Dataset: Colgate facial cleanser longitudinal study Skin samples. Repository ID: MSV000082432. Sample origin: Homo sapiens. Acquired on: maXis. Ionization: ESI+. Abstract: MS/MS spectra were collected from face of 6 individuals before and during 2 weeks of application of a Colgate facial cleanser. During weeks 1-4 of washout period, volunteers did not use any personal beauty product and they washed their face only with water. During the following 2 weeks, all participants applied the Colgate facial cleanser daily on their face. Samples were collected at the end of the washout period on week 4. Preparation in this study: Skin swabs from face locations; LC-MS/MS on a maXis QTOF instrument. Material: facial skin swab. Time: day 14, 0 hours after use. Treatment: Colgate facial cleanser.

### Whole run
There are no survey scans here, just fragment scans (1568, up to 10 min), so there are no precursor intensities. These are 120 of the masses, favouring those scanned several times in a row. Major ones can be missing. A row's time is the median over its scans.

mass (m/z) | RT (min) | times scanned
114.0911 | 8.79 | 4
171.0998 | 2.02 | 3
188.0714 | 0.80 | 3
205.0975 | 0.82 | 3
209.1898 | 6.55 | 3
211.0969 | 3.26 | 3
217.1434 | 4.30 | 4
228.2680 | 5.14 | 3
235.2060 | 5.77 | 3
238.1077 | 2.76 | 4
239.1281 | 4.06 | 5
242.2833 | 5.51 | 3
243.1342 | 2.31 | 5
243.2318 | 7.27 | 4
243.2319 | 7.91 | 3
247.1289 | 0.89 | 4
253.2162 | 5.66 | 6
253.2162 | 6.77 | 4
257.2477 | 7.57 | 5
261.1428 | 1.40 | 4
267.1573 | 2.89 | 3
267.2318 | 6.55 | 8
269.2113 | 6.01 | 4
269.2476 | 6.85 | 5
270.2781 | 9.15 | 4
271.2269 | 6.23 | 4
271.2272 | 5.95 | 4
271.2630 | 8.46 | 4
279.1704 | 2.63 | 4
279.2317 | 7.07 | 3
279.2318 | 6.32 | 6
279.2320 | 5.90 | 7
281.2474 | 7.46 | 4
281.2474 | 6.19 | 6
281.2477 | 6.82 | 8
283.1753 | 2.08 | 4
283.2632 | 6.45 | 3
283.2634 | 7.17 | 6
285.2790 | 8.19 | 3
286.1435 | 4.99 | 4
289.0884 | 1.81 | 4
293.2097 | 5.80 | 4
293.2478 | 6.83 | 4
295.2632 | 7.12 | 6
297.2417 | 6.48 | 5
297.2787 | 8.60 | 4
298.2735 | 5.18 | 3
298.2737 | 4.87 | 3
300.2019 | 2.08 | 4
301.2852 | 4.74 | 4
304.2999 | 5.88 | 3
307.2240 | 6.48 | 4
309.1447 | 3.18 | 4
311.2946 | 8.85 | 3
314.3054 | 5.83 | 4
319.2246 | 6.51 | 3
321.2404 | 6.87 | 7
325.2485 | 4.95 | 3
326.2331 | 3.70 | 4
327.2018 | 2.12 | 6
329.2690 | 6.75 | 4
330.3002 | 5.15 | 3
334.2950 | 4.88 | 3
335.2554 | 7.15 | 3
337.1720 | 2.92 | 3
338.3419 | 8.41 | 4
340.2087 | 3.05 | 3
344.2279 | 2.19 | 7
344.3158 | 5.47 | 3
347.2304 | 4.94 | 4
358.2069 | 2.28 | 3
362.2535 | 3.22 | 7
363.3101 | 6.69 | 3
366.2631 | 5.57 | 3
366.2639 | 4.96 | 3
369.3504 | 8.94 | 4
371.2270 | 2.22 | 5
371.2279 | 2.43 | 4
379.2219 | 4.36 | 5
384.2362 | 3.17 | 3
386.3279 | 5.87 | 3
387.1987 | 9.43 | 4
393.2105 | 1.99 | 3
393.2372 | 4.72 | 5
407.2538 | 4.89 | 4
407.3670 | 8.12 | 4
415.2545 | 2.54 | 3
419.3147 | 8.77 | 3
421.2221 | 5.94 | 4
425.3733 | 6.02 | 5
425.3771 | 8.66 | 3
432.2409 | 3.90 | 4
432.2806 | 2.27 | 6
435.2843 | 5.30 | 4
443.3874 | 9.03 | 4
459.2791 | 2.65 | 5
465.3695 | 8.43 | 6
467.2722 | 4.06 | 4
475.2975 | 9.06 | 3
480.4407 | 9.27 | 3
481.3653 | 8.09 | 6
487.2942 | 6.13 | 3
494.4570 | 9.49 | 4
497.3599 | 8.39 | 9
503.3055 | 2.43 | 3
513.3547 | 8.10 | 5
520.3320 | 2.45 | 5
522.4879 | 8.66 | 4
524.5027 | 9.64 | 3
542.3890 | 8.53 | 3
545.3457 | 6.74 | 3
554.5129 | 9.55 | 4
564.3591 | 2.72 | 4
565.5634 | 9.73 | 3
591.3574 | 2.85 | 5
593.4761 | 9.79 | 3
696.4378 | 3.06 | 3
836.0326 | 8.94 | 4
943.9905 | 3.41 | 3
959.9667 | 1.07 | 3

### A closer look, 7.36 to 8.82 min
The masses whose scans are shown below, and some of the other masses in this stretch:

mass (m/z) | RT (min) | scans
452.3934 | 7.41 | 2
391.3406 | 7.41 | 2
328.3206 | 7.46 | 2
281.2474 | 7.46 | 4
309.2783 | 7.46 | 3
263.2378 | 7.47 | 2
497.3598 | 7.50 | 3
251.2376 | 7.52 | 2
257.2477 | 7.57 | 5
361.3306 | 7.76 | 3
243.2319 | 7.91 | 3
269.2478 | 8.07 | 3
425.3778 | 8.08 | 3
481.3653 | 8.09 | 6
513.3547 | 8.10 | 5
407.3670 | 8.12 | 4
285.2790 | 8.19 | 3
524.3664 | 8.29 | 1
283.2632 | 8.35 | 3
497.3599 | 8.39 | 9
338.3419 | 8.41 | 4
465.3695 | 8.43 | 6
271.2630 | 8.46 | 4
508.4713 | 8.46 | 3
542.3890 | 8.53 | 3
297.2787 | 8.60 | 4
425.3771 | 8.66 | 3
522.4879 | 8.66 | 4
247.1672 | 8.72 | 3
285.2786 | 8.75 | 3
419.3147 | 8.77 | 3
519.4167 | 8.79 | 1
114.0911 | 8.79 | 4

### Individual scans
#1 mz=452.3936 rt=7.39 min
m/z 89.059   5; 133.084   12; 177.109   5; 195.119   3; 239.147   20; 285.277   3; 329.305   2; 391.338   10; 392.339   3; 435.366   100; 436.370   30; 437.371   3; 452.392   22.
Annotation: Losses from the precursor: NH3 to 435.366. Assigned ions: 435.366 C24H51O6+, 239.147 C10H23O6+. Tentatively CCCCCCCCCCCCCCOCCOCCOCCOCCOCCO or a related isomer (C24H50O6, [M+NH4]+). (p = 0.65)

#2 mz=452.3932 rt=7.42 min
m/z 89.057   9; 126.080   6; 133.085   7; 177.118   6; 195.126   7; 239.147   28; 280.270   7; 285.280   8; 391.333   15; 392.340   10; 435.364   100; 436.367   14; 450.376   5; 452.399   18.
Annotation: Ion formula C24H54NO6+; adduct and structure open. Another ion of the same compound would help confirm this. (p = 0.91)

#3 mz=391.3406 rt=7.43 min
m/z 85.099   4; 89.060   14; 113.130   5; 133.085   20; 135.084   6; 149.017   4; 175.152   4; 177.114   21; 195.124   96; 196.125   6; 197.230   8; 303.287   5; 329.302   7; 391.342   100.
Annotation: Likely formula C22H46O5 ([M+H]+, ion C22H47O5+). This scan alone may not settle the call. (p = 0.89).
Possible structures for C22H46O5 [M+H]+ (probability): 2-[2-[2-(2-tetradecoxyethoxy)ethoxy]ethoxy]ethanol, CCCCCCCCCCCCCCOCCOCCOCCOCCO 0.47 | not listed 0.53

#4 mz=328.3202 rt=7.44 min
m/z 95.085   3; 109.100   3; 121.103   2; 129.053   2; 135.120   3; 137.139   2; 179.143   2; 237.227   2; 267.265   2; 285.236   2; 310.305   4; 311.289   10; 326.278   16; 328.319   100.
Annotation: Assigned ions: 179.143 C12H19O+, 109.100 C8H13+, 95.085 C7H11+. Ion formula C20H42NO2+; adduct and structure open.

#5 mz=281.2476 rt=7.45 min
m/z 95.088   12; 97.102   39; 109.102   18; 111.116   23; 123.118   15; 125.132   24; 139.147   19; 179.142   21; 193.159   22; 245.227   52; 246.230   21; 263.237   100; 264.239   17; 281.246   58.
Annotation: Losses from the precursor: H2O to 263.237, 2 H2O to 245.227. Fragments: 263.237 C18H31O+, 245.227 C18H29+, 125.132 C9H17+, 111.116 C8H15+. Likely formula C18H32O2 ([M+H]+, ion C18H33O2+). (p = 0.82)

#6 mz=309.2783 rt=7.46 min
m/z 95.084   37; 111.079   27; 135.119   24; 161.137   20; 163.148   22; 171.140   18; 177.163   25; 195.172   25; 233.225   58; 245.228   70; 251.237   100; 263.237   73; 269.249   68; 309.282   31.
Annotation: Losses from the precursor: C2H6O to 263.237. Ion formula C20H37O2+; adduct and structure open. This scan alone may not settle the call. (p = 0.96)

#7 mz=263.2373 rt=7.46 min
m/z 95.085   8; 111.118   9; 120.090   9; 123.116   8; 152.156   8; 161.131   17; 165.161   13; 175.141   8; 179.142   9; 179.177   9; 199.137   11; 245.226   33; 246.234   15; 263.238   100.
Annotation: Losses from the precursor: H2O to 245.226. Fragment formulas: 245.226 C18H29+, 179.142 C12H19O+, 161.131 C12H17+, 123.116 C9H15+. Ion formula C18H31O+; adduct and structure open. Possibly formed in the source.

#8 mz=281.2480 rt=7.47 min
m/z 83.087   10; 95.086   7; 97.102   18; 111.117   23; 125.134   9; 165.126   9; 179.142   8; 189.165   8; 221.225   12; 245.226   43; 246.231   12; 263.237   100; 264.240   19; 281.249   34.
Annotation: Losses from the precursor: H2O to 263.237, 2 H2O to 245.226. Likely formula C18H32O2 ([M+H]+, ion C18H33O2+). (p = 0.81)

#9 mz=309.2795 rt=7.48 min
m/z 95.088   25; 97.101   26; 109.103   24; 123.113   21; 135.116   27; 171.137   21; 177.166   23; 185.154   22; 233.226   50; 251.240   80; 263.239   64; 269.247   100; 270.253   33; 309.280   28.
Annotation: Losses from the precursor: C2H6O to 263.239. Ion formula C20H37O2+; adduct and structure open. This scan alone may not settle the call.

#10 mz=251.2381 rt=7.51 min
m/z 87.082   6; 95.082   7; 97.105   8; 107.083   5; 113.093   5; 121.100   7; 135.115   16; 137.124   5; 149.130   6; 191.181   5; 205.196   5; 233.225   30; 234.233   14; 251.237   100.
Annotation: Losses from the precursor: C2H6O to 205.196. Peaks explained: 233.225 C17H29+, 205.196 C15H25+, 121.100 C9H13+. Tentative composition C17H31O+.

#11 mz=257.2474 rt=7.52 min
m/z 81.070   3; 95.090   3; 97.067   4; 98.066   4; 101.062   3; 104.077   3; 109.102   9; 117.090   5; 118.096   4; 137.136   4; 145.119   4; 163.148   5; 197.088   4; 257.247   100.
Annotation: Likely formula C16H32O2 ([M+H]+, ion C16H33O2+).

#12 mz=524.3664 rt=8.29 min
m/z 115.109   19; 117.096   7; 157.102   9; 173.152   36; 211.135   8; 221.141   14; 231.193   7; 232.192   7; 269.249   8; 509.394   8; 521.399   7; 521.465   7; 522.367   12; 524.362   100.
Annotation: Low-mass fragments fit 157.102 C12H13+.

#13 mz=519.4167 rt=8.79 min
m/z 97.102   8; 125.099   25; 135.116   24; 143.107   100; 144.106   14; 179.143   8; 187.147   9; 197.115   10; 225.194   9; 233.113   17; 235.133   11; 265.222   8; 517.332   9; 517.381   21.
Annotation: Low-mass fragments fit 97.102 C7H13+.

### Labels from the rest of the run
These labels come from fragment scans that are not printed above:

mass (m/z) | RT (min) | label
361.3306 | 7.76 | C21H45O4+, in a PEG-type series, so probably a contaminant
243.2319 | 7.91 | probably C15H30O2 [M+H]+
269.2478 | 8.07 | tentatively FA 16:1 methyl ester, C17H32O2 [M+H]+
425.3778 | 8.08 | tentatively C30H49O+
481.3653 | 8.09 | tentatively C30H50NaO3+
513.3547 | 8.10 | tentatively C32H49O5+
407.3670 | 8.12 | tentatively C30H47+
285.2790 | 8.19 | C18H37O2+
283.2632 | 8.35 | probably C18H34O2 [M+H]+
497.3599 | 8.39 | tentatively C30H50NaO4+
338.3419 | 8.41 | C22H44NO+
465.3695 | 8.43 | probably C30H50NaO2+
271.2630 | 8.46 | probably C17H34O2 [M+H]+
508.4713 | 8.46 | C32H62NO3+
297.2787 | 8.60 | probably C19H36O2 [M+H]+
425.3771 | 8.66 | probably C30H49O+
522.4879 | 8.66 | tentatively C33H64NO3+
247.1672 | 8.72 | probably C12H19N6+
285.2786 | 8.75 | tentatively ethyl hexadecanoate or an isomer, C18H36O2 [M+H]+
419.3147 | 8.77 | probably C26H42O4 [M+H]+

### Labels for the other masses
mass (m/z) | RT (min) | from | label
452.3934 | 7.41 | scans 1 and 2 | tentatively CCCCCCCCCCCCCCOCCOCCOCCOCCOCCO or an isomer, C24H50O6 [M+NH4]+, usually a lab contaminant
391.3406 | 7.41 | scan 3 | probably C22H46O5 [M+H]+, in a PEG-type series, so probably a contaminant
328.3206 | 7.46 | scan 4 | probably C20H42NO2+
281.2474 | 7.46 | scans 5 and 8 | probably C18H32O2 [M+H]+
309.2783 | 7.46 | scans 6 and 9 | probably C20H37O2+
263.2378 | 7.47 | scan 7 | probably C18H31O+
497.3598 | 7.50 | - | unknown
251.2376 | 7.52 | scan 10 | tentatively C17H31O+
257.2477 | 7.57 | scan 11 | probably C16H32O2 [M+H]+
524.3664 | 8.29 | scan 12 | unknown
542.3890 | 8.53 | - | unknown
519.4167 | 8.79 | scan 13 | unknown
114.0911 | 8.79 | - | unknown